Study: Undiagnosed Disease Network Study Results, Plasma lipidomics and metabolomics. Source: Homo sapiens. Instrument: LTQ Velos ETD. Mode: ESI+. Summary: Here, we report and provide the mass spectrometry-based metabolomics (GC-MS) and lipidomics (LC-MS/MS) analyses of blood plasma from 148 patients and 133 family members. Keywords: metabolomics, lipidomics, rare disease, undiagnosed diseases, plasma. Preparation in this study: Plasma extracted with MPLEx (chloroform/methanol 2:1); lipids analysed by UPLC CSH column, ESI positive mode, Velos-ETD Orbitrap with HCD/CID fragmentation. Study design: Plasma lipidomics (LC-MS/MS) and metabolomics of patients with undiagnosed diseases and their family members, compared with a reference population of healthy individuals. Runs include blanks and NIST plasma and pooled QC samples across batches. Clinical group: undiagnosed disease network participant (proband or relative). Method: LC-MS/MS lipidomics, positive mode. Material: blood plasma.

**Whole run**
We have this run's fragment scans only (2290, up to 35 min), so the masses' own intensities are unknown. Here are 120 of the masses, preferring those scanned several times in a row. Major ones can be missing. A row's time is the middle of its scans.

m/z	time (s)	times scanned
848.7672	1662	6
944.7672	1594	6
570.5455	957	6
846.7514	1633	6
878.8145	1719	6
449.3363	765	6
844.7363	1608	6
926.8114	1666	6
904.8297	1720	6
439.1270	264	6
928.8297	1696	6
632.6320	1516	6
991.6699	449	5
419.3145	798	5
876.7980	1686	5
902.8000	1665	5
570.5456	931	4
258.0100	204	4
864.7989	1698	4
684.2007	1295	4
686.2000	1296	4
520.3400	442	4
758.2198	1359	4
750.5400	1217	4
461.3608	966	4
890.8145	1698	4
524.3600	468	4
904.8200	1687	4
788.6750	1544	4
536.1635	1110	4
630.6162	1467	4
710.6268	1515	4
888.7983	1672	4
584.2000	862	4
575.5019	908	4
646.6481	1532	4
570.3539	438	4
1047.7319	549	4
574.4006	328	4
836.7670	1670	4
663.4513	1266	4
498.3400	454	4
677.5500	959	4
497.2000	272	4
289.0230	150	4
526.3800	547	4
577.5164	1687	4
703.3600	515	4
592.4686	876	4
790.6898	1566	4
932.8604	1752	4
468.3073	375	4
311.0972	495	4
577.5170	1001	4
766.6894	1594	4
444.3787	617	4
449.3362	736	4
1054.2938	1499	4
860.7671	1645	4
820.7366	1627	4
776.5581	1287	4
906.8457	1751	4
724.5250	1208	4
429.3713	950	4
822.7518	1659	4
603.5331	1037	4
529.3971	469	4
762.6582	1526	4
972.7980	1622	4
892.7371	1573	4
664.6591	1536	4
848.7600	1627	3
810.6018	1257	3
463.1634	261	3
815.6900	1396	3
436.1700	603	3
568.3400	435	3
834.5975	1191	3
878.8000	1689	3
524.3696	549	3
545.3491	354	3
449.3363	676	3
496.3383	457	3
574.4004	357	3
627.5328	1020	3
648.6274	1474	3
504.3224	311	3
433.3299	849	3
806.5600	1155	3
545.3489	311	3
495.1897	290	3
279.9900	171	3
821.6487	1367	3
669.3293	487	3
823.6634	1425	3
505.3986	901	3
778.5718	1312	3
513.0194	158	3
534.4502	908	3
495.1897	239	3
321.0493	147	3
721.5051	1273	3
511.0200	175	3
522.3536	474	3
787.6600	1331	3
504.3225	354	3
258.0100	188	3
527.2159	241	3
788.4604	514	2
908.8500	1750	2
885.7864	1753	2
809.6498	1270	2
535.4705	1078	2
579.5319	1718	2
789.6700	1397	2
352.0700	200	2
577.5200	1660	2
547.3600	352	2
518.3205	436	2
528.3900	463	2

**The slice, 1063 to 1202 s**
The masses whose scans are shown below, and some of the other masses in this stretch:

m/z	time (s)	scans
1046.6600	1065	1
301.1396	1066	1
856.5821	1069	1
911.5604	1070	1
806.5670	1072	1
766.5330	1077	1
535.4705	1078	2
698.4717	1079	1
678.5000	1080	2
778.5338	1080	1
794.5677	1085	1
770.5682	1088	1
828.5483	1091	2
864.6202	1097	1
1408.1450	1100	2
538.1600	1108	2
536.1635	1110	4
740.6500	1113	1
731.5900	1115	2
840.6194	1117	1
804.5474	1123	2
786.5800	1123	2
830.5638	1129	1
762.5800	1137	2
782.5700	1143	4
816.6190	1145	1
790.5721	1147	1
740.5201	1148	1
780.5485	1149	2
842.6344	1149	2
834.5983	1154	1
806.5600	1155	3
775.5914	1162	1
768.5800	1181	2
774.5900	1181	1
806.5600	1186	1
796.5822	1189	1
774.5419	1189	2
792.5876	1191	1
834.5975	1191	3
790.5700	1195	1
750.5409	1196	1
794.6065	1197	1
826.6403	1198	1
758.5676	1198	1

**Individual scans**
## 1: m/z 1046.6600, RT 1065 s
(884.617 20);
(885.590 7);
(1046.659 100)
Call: Ion C52H97NNaO18+, likely [M+Na]+ of C52H97NO18; structure open. Another ion of the same compound would help confirm this.

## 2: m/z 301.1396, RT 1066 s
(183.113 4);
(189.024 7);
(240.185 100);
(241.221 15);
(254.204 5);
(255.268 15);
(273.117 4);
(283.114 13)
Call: Ion formula probably C16H22NaO4+. A better scan would help confirm this.

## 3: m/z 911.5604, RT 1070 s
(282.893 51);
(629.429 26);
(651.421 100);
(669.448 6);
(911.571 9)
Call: Probably PI 38:3, C47H85O13P, as [M+Na]+. A better scan would help confirm this.
Peaks:
- 911.571 C47H85NaO13P+ (precursor)
- 629.429 C36H63NaO5P+

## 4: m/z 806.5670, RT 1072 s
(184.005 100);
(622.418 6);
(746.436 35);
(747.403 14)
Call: Ion formula probably C46H81NO8P+. A better scan would help confirm this. Much of the strong signal is not assigned to this ion.

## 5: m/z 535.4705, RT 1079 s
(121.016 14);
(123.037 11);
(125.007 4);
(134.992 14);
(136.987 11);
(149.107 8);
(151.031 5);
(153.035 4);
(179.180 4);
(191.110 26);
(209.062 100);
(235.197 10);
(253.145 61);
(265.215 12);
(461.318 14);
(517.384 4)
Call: The ion is C34H63O4+. A better scan would help confirm this.

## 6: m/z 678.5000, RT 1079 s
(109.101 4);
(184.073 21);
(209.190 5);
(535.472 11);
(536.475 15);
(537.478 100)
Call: Ion formula probably C44H69ClNO2+. A better scan would help confirm this.

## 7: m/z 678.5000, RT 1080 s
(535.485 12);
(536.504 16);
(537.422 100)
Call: Reads as inorganic or metal-containing ion. A better scan would help confirm this.

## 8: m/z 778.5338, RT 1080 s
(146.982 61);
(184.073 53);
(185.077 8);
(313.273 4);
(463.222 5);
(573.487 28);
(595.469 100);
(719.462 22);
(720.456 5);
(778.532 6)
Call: Ion formula probably C42H78NNaO8P+. Likely class: Glycerophospholipids.
Peaks:
- 778.532 C42H78NNaO8P+ (precursor)
- 720.456 C38H68NNaO8P+
- 719.462 C39H69NaO8P+
- 573.487 C37H65O4+
- 463.222 C23H37NaO6P+
- 313.273 C19H37O3+
- 146.982 C2H5NaO4P+

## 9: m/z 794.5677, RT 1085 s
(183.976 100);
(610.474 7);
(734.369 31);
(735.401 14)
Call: Ion formula probably C45H81NO8P+. A better scan would help confirm this.

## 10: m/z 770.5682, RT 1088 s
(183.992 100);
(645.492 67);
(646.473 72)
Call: Ion formula probably C43H81NO8P+. A better scan would help confirm this.

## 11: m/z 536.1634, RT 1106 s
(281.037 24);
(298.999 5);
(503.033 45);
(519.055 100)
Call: Reads as siloxane background ion. A better scan would help confirm this.

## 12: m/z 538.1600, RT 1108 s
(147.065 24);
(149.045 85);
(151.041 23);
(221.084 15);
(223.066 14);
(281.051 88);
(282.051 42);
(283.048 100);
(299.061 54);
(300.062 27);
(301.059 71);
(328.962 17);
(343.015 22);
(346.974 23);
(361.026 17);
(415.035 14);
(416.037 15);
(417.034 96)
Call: Low-mass fragments fit 149.045 C5H9O5+, 147.065 C6H11O4+.

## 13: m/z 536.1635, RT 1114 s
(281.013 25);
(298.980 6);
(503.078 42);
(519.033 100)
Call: Reads as siloxane background ion. A better scan would help confirm this.

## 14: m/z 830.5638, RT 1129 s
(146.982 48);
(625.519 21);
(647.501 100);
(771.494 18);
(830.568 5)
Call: Ion C46H82NNaO8P+, likely [M+Na]+ of C46H82NO8P; structure open. Likely class: Glycerophospholipids.
Peaks:
- 830.568 C46H82NNaO8P+ (precursor)
- 771.494 C43H73NaO8P+
- 625.519 C41H69O4+
- 146.982 C2H5NaO4P+

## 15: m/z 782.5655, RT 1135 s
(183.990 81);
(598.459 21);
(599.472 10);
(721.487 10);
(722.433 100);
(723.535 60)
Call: Ion formula probably C42H82NNaO8P+.

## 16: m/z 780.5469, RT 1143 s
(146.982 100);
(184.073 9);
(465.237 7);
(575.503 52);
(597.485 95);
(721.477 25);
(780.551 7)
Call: Ion C42H80NNaO8P+, likely [M+Na]+ of C42H80NO8P; structure open. Likely class: Glycerophospholipids.
Peaks:
- 780.551 C42H80NNaO8P+ (precursor)
- 721.477 C39H71NaO8P+
- 575.503 C37H67O4+
- 465.237 C23H39NaO6P+
- 146.982 C2H5NaO4P+

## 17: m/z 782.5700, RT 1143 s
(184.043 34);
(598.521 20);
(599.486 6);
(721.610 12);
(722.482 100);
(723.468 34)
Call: Ion formula probably C44H81NO8P+.

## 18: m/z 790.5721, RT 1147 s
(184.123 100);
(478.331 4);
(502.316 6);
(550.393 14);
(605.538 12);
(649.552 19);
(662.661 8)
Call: Ion formula probably C46H81NO7P+. A better scan would help confirm this.

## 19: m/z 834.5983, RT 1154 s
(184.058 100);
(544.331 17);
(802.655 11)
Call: Ion formula probably C48H85NO8P+.

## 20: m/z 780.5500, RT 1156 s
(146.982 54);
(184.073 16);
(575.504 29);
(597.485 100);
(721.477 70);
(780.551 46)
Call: Ion C42H80NNaO8P+, likely [M+Na]+ of C42H80NO8P; structure open. Likely class: Glycerophospholipids.
Peaks:
- 780.551 C42H80NNaO8P+ (precursor)
- 721.477 C39H71NaO8P+
- 575.504 C37H67O4+
- 146.982 C2H5NaO4P+

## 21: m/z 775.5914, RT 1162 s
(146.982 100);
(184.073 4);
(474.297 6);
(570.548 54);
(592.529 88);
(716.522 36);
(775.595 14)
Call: Ion formula probably C42H84N2O8P+. A better scan would help confirm this.
Peaks:
- 775.595 C42H84N2O8P+ (precursor)
- 716.522 C39H75NO8P+
- 592.529 C37H70NO4+
- 474.297 C24H45NO6P+
- 184.073 C5H15NO4P+

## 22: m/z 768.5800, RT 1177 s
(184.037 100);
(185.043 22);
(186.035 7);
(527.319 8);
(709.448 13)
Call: Ion formula probably C44H81NO7P+. The selected precursor is its M+2 isotope peak.

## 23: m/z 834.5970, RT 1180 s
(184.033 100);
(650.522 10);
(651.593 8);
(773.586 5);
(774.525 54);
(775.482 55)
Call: Ion formula probably C48H85NO8P+. A better scan would help confirm this.

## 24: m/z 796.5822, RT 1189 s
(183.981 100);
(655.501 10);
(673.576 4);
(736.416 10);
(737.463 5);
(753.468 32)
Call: Ion formula probably C45H83NO8P+. A better scan would help confirm this.

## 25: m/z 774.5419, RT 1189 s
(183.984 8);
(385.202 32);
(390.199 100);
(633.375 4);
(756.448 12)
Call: The ion is C45H77NO7P+. Likely class: Glycerophospholipids. A better scan would help confirm this.

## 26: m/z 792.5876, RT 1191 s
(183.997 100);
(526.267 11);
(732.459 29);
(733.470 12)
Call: Ion formula probably C46H83NO7P+. Much of the strong signal is not assigned to this ion.

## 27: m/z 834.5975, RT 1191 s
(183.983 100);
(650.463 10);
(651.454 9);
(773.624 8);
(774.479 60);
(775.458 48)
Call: Ion formula probably C48H85NO8P+. A better scan would help confirm this. Much of the strong signal is not assigned to this ion.

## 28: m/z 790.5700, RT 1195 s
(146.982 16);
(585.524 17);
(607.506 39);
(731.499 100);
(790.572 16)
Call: Ion C44H82NNaO7P+, likely [M+Na]+ of C44H82NO7P; structure open. Likely class: Glycerophospholipids.
Peaks:
- 790.572 C44H82NNaO7P+ (precursor)
- 731.499 C41H73NaO7P+
- 585.524 C39H69O3+
- 146.982 C2H5NaO4P+

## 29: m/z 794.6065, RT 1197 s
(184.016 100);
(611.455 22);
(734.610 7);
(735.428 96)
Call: Ion formula probably C46H85NO7P+. A better scan would help confirm this. Much of the strong signal is not assigned to this ion.

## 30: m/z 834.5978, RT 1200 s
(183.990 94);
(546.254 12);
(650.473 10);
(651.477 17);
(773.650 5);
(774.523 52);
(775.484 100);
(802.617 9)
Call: Ion formula probably C48H85NO8P+. Much of the strong signal is not assigned to this ion.

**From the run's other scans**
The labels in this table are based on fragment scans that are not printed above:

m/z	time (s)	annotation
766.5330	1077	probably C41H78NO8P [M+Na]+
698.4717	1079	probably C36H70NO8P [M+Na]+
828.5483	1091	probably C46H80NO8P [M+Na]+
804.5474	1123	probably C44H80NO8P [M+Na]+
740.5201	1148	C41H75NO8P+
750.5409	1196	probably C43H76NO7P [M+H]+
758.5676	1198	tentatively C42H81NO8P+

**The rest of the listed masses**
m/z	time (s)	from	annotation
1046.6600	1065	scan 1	probably C52H97NO18 [M+Na]+
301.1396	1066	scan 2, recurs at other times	tentatively C16H22NaO4+ (perhaps background, or a peak's tail)
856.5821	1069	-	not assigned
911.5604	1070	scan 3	likely PI 38:3, C47H85O13P [M+Na]+
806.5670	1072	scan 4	tentatively C46H81NO8P+ (the spectrum may be mixed)
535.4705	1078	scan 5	probably C34H63O4+
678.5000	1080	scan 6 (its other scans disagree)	tentatively C44H69ClNO2+
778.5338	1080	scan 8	tentatively C42H78NNaO8P+
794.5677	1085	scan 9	tentatively C45H81NO8P+
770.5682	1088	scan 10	tentatively C43H81NO8P+
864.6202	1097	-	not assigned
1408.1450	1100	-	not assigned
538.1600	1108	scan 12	not assigned
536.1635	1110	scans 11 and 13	probably a siloxane background ion
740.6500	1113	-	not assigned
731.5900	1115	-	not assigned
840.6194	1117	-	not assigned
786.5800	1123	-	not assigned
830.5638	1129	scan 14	probably C46H82NO8P [M+Na]+
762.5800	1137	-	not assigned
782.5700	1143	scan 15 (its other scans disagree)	tentatively C42H82NNaO8P+
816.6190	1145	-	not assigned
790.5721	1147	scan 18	tentatively C46H81NO7P+
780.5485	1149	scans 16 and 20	probably C42H80NO8P [M+Na]+
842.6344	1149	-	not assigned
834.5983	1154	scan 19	tentatively C48H85NO8P+
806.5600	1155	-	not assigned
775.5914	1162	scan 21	tentatively C42H84N2O8P+
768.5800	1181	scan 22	perhaps an isotope peak of C44H81NO7P+
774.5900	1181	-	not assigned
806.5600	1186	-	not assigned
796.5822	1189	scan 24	tentatively C45H83NO8P+
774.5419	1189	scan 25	probably C45H77NO7P+
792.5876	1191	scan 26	tentatively C46H83NO7P+ (the spectrum may be mixed)
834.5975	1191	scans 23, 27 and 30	tentatively C48H85NO8P+
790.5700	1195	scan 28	probably C44H82NO7P [M+Na]+
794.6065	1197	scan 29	tentatively C46H85NO7P+ (the spectrum may be mixed)
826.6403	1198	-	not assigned